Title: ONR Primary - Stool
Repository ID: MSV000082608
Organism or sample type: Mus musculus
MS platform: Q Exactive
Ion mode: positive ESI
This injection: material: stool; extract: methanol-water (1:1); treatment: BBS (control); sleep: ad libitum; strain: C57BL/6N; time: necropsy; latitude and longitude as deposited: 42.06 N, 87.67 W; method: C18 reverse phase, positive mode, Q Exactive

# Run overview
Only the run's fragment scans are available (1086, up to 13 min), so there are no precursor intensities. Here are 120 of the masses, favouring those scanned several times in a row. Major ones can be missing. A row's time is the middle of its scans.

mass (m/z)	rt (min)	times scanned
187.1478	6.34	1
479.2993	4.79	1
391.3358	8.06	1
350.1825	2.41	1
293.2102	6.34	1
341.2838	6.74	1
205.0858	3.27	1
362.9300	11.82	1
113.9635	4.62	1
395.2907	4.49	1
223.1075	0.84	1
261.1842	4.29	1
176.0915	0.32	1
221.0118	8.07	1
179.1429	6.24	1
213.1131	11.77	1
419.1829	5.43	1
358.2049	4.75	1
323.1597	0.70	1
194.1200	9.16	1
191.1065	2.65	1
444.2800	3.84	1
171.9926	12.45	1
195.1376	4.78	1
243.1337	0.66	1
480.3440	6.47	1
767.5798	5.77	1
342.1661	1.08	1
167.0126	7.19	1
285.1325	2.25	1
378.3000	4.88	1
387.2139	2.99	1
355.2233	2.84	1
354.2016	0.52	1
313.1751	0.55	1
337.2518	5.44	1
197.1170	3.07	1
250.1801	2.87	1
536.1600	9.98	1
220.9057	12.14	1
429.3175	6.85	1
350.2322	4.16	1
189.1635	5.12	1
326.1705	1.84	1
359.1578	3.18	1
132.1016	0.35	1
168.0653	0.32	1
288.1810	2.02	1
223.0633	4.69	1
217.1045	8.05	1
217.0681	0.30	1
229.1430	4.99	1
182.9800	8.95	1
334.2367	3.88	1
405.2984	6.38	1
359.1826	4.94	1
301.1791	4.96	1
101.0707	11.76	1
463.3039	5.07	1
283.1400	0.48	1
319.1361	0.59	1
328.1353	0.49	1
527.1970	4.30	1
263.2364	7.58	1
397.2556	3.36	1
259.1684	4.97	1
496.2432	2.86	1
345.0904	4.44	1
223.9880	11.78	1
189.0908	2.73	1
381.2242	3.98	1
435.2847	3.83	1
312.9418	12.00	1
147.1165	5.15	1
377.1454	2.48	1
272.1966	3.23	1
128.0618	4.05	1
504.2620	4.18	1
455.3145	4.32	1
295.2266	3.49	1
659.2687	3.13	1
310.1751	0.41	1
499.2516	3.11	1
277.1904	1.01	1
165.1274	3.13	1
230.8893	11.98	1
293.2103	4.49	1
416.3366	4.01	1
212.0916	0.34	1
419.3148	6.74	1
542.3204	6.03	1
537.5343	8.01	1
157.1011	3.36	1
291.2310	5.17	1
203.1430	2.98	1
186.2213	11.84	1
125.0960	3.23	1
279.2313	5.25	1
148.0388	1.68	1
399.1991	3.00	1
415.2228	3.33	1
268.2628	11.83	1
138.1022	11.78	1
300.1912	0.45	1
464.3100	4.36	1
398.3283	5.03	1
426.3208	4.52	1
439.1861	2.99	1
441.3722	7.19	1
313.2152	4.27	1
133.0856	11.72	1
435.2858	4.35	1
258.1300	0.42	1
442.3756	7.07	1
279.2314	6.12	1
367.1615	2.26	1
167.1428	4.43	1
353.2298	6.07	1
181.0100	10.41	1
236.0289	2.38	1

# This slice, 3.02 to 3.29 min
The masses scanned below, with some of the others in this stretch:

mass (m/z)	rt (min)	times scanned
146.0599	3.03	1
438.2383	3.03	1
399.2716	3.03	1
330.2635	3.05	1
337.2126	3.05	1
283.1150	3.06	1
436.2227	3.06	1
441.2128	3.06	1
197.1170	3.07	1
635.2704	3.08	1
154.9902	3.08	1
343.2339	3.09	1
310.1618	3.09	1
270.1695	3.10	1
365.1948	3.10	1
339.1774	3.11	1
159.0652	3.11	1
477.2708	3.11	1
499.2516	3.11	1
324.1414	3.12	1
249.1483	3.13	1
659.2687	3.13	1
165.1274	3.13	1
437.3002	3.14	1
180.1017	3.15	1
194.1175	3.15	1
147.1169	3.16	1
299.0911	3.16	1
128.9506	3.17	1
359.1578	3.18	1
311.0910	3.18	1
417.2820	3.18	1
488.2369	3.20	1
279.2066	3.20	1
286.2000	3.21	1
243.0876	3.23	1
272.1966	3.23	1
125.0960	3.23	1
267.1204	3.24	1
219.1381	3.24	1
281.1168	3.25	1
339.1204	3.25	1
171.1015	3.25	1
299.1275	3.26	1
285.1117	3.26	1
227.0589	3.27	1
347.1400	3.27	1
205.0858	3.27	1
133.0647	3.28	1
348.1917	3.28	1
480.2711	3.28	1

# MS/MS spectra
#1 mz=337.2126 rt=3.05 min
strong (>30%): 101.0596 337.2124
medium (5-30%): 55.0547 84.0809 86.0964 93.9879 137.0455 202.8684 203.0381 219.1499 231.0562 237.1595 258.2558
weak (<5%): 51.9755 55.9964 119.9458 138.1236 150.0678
Best ion formula, uncertain: C18H29N2O4+. This scan alone may not settle the call. Estimated probability 0.71.
Peaks:
  337.2124 C18H29N2O4+ precursor
  237.1595 C13H21N2O2+
  219.1499 C13H19N2O+
  150.0678 C9H10O2+•
  101.0596 C5H9O2+
  86.0964 C5H12N+
  84.0809 C5H10N+
  55.0547 C4H7+

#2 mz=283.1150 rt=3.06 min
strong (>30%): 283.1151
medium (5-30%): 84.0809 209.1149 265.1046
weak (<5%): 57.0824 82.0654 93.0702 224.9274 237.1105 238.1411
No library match. No confident formula. Neutral losses: H2O to 265.1046, CH2O2 to 237.1105, C2H2O3 to 209.1149. Small ions: 93.0702 C7H9+, 84.0809 C5H10N+, 82.0654 C5H8N+. Commonly read as 84.0809 (lysine or pipecolate immonium), though other structures fit.

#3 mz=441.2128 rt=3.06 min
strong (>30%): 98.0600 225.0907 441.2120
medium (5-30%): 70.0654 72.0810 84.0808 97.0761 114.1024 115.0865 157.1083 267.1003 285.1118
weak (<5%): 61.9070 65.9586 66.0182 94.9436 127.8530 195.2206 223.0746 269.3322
Ion C23H29N4O5+, likely [M+H]+ of C23H28N4O5; structure open. Estimated probability 0.75.
Peaks:
  441.2120 C23H29N4O5+ precursor
  285.1118 C17H17O4+
  267.1003 C15H13N3O2+•
  225.0907 C15H13O2+
  223.0746 C15H11O2+
  157.1083 C6H13N4O+
  115.0865 C5H11N2O+
  114.1024 C5H12N3+
  98.0600 C5H8NO+
  97.0761 C5H9N2+
  84.0808 C5H10N+
  72.0810 C4H10N+
  70.0654 C4H8N+
Structure candidates for C23H28N4O5 [M+H]+, most likely first:
  N=C(N)NCCCCNC(=O)C1c2cc(CCC(=O)O)ccc2OC1c1ccc(O)cc1 (in silico), p=0.13
  N=C(N)NCCCCNC(=O)C1C(c2ccc(O)cc2)C(C(=O)O)C1c1ccc(O)cc1 (in silico), p=0.03
  none of these, p=0.84

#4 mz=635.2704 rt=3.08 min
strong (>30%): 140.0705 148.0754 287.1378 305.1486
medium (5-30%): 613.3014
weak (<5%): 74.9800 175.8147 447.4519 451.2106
Best ion formula, uncertain: C31H41N2O12+. The selected precursor is its M+2 isotope peak. Estimated probability 0.71.

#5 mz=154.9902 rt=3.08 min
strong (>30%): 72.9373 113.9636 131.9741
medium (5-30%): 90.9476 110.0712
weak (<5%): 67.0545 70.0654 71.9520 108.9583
Reads as inorganic or metal-containing ion. Estimated probability 0.80.

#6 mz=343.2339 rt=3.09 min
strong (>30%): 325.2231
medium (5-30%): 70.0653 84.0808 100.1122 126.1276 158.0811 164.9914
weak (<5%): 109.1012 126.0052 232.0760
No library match. Formula candidates: C16H31N4O4+, score 0.88. The first would be C16H30N4O4 as [M+H]+. If C16H31N4O4+: peaks explained: 325.2231 C16H29N4O3+, 158.0811 C7H12NO3+, 126.1276 C8H16N+, 109.1012 C8H13+, 100.1122 C6H14N+, 84.0808 C5H10N+, 70.0653 C4H8N+. Neutral losses: H2O to 325.2231.

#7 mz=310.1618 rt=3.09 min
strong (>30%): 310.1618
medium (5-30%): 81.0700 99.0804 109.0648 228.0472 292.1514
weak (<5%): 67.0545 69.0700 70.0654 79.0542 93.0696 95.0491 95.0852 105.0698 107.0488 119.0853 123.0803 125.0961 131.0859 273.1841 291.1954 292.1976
Ion C14H25NNaO5+, likely [M+Na]+ of C14H25NO5; structure open. This ion alone may not settle the call. Estimated probability 0.88.
Peaks:
  310.1618 C14H25NNaO5+ precursor
  292.1514 C14H23NNaO4+ loss of H2O
  131.0859 C10H11+
  125.0961 C8H13O+
  123.0803 C8H11O+
  119.0853 C9H11+
  109.0648 C7H9O+
  107.0488 C7H7O+
  105.0698 C8H9+
  99.0804 C6H11O+
  95.0852 C7H11+
  95.0491 C6H7O+
  93.0696 C7H9+
  81.0700 C6H9+
  79.0542 C6H7+
  70.0654 C4H8N+
  69.0700 C5H9+
  67.0545 C5H7+

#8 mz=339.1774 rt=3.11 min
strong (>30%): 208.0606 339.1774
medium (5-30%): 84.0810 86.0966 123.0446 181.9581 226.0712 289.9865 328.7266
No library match. No confident formula. Small ions: 86.0966 C5H12N+, 84.0810 C5H10N+. Commonly read as 86.0966 (leucine or isoleucine immonium), 84.0810 (lysine or pipecolate immonium), though other structures fit.

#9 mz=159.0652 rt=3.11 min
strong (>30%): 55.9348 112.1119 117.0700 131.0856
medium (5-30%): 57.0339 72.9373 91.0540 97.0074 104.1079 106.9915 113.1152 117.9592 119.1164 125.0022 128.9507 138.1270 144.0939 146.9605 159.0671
Best ion formula, uncertain: C7H11O4+. This scan alone may not settle the call.

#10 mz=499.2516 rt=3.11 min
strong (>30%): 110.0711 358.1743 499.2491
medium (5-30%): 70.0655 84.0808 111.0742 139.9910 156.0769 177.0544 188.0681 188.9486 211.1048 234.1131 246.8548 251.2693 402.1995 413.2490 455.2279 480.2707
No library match. No confident formula. Small ions: 156.0769 C6H10N3O2+, 110.0711 C5H8N3+, 84.0808 C5H10N+, 70.0655 C4H8N+. Commonly read as 110.0711 (histidine immonium), 84.0808 (lysine or pipecolate immonium), though other structures fit.

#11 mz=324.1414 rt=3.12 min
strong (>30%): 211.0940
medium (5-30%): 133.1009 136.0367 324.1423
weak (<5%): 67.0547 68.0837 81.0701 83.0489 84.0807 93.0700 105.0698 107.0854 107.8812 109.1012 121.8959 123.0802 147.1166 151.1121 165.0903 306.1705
Ion C14H23NNaO6+, likely [M+Na]+ of C14H23NO6; structure open. Estimated probability 0.71.
Peaks:
  324.1423 C14H23NNaO6+ precursor
  211.0940 C9H16NaO4+
  136.0367 C5H7NNaO2+
  133.1009 C10H13+
  84.0807 C5H10N+

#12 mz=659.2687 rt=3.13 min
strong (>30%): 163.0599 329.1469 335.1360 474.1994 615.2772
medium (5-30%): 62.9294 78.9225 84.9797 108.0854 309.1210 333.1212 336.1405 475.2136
Best ion formula, uncertain: C33H40N4NaO9+. Estimated probability 0.74. Class: Tetrapyrroles and derivatives.
Peaks:
  615.2772 C32H40N4NaO7+ loss of CO2
  474.1994 C25H29N3NaO5+
  335.1360 C18H20N2NaO3+
  333.1212 C18H18N2NaO3+
  329.1469 C16H22N2NaO4+
  309.1210 C16H18N2NaO3+
  163.0599 C6H11O5+

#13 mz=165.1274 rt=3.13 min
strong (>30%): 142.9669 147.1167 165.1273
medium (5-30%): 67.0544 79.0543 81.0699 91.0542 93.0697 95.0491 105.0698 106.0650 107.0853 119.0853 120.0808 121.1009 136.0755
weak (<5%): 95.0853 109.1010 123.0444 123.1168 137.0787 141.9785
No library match. No confident formula. Neutral losses: H2O to 147.1167, C2H6O to 119.0853. Small ions: 147.1167 C11H15+, 123.1168 C9H15+, 121.1009 C9H13+, 120.0808 C8H10N+, 119.0853 C9H11+, 109.1010 C8H13+, 107.0853 C8H11+, 106.0650 C7H8N+, 105.0698 C8H9+, 95.0853 C7H11+, 95.0491 C6H7O+, 93.0697 C7H9+, 91.0542 C7H7+, 81.0699 C6H9+, 79.0543 C6H7+, 67.0544 C5H7+. Commonly read as 120.0808 (phenylalanine immonium), 91.0542 (benzyl or tropylium), though other structures fit.

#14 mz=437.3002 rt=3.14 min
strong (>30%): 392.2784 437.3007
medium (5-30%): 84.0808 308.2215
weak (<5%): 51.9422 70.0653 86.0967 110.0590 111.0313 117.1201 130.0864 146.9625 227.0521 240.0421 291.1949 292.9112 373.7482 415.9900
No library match. Formula candidates: C24H41N2O5+, score 0.72. The first would be C24H40N2O5 as [M+H]+. If C24H41N2O5+: peaks explained: 392.2784 C23H38NO4+, 308.2215 C18H30NO3+, 291.1949 C18H27O3+, 130.0864 C6H12NO2+, 110.0590 C6H8NO+, 86.0967 C5H12N+, 84.0808 C5H10N+, 70.0653 C4H8N+. Neutral losses: CH3NO to 392.2784.

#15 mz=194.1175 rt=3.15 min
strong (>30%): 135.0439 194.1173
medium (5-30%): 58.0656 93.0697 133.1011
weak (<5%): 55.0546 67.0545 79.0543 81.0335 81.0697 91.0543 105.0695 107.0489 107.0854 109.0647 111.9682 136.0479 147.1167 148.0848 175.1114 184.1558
[M]+ of C11H16NO2; a weak lead is (4-carboxyphenyl)methyl-trimethylazanium, C[N+](C)(C)Cc1ccc(C(=O)O)cc1 or something close to it. Estimated probability 0.52.
Peaks:
  194.1173 C11H16NO2+ precursor
  135.0439 C8H7O2+ loss of C3H9N
  133.1011 C10H13+ loss of CH3NO2
  107.0489 C7H7O+ loss of C4H9NO
  93.0697 C7H9+
  81.0697 C6H9+
  81.0335 C5H5O+
  58.0656 C3H8N+
Structure candidates for C11H16NO2 [M]+, most likely first:
  (4-carboxyphenyl)methyl-trimethylazanium, C[N+](C)(C)Cc1ccc(C(=O)O)cc1, p=0.48
  (3-carboxyphenyl)methyl-trimethylazanium, C[N+](C)(C)Cc1cccc(C(=O)O)c1, p=0.06
  none of these, p=0.46

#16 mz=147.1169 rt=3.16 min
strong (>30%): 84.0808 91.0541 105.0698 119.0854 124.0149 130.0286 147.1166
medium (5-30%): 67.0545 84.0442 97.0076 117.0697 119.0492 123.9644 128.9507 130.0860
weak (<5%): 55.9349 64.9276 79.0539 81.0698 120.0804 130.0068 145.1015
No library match. No confident formula. Neutral losses: C2H4 to 119.0854, C3H6 to 105.0698, C4H8 to 91.0541. Small ions: 119.0854 C9H11+, 117.0697 C9H9+, 105.0698 C8H9+, 91.0541 C7H7+, 81.0698 C6H9+, 67.0545 C5H7+. Commonly read as 91.0541 (benzyl or tropylium), though other structures fit.

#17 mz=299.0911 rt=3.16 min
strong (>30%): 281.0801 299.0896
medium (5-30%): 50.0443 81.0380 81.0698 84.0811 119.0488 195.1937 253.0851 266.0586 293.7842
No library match. No confident formula. Neutral losses: H2O to 281.0801, CH2O2 to 253.0851. Small ions: 84.0811 C5H10N+, 81.0698 C6H9+. Commonly read as 84.0811 (lysine or pipecolate immonium), though other structures fit.

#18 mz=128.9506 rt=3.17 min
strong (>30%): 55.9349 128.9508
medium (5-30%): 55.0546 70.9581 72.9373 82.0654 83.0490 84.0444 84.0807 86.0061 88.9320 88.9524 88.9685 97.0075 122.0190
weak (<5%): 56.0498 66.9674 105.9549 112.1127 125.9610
Reads as inorganic or metal-containing ion. Estimated probability 0.80.

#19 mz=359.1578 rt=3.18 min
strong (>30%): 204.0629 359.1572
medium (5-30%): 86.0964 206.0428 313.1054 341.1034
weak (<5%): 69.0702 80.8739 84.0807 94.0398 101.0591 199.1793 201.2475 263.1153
Ion C17H24N2NaO5+, likely [M+Na]+ of C17H24N2O5; structure open. This scan alone may not settle the call. Estimated probability 0.72.
Peaks:
  359.1572 C17H24N2NaO5+ precursor
  313.1054 C16H18NaO5+ loss of CH6N2
  206.0428 C8H9NNaO4+
  204.0629 C9H11NNaO3+
  101.0591 C5H9O2+
  86.0964 C5H12N+
  84.0807 C5H10N+
  69.0702 C5H9+

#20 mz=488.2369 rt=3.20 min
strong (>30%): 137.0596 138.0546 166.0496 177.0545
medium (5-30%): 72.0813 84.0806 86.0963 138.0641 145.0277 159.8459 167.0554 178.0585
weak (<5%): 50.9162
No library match. No confident formula. Small ions: 138.0546 C7H8NO2+, 86.0963 C5H12N+, 84.0806 C5H10N+, 72.0813 C4H10N+.

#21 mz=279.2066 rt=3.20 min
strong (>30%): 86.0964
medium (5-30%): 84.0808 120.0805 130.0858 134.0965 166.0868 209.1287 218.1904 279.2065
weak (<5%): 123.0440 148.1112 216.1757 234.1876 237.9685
Best ion formula, uncertain: C16H27N2O2+. This scan alone may not settle the call. Estimated probability 0.75.
Peaks:
  279.2065 C16H27N2O2+ precursor
  218.1904 C15H24N+ loss of CH3NO2
  209.1287 C11H17N2O2+ loss of C5H10
  166.0868 C9H12NO2+
  148.1112 C10H14N+
  134.0965 C9H12N+
  130.0858 C6H12NO2+
  120.0805 C8H10N+
  86.0964 C5H12N+
  84.0808 C5H10N+

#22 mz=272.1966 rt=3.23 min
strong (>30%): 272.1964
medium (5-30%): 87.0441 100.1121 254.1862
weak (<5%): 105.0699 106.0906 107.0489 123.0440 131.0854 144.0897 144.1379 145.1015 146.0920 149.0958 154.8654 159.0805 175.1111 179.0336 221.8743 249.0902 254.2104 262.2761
Best ion formula, uncertain: C13H26N3O3+. This scan alone may not settle the call. Estimated probability 0.81.
Peaks:
  272.1964 C13H26N3O3+ precursor
  254.1862 C13H24N3O2+ loss of H2O
  175.1111 C12H15O+
  149.0958 C10H13O+
  146.0920 C5H12N3O2+
  145.1015 C11H13+
  144.1379 C8H18NO+
  131.0854 C10H11+
  123.0440 C7H7O2+
  107.0489 C7H7O+
  105.0699 C8H9+
  100.1121 C6H14N+
  87.0441 C4H7O2+

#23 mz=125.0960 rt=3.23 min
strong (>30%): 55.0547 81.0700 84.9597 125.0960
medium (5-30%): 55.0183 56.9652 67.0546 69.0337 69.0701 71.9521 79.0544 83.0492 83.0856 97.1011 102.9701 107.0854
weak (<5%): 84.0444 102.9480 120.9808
Ion C8H13O+, likely [M+H]+ of C8H12O; structure open. Estimated probability 0.78.
Peaks:
  125.0960 C8H13O+ precursor
  107.0854 C8H11+ loss of H2O
  97.1011 C7H13+ loss of CO
  83.0856 C6H11+ loss of C2H2O
  83.0492 C5H7O+ loss of C3H6
  81.0700 C6H9+ loss of C2H4O
  79.0544 C6H7+ loss of C2H6O
  69.0701 C5H9+ loss of C3H4O
  69.0337 C4H5O+ loss of C4H8
  67.0546 C5H7+ loss of C3H6O
  55.0547 C4H7+ loss of C4H6O
  55.0183 C3H3O+ loss of C5H10

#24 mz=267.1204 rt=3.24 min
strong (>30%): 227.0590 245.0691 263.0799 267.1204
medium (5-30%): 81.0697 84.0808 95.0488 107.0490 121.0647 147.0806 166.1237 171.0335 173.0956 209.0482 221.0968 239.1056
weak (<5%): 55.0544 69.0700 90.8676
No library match. No confident formula. Small ions: 95.0488 C6H7O+, 84.0808 C5H10N+, 81.0697 C6H9+.

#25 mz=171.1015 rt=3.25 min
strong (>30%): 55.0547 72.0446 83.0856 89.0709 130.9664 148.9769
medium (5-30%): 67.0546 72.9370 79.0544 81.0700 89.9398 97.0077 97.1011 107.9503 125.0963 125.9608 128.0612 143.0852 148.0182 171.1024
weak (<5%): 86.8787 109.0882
Ion formula C9H15O3+; adduct and structure open. Some main peaks are unassigned, so the spectrum may be mixed.

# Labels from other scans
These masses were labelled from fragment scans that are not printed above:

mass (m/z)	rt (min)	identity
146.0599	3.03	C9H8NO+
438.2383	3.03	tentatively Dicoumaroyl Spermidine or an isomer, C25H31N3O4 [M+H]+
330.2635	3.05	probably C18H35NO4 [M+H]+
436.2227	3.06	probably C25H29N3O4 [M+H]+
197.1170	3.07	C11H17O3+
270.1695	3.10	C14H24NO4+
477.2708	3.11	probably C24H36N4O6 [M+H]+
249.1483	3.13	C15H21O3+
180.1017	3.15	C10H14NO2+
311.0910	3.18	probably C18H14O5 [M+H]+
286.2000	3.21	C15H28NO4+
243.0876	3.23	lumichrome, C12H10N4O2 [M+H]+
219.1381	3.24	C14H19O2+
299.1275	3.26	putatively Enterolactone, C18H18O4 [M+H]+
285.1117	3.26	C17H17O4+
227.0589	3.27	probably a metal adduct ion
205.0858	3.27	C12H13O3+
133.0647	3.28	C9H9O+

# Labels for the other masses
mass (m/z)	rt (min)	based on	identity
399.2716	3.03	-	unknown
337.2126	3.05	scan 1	tentatively C18H29N2O4+
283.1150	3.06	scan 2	unknown
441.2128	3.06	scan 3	probably C23H28N4O5 [M+H]+
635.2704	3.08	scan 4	perhaps an isotope peak of C31H41N2O12+
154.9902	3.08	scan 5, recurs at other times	probably an inorganic or metal-containing ion (perhaps background, or a peak's tail)
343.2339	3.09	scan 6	unknown
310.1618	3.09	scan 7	probably C14H25NO5 [M+Na]+
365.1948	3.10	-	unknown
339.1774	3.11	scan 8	unknown
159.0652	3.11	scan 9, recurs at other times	tentatively C7H11O4+ (perhaps background, or a peak's tail)
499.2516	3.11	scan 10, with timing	probably [M+Na]+ of the molecule that gives 477.2708 (C24H36N4O6)
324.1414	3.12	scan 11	probably C14H23NO6 [M+Na]+
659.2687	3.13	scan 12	tentatively C33H40N4NaO9+
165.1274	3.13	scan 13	unknown
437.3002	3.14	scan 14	unknown
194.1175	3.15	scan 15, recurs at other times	tentatively (4-carboxyphenyl)methyl-trimethylazanium or an isomer, C11H16NO2 [M]+, usually a lab contaminant (perhaps background, or a peak's tail)
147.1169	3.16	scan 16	unknown
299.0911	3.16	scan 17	unknown
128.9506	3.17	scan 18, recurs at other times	probably an inorganic or metal-containing ion (perhaps background, or a peak's tail)
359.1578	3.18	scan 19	probably C17H24N2O5 [M+Na]+
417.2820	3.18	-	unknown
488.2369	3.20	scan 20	unknown
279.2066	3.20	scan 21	tentatively C16H27N2O2+
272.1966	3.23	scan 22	tentatively C13H26N3O3+
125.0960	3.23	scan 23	probably C8H12O [M+H]+
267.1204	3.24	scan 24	unknown
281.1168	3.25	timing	probably [M+H-H2O]+ of the molecule that gives 299.1275 (putatively Enterolactone)
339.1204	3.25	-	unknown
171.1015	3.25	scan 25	probably C9H15O3+ (the spectrum may be mixed)
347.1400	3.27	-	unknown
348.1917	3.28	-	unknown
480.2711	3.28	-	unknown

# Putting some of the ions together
- At 3.11 min, 2 masses probably come from one molecule, C24H36N4O6: 477.2708 [M+H]+ and 499.2516 [M+Na]+.
- At 3.26 min, 2 masses probably come from one molecule, putatively Enterolactone (C18H18O4): 299.1275 [M+H]+ and 281.1168 [M+H-H2O]+.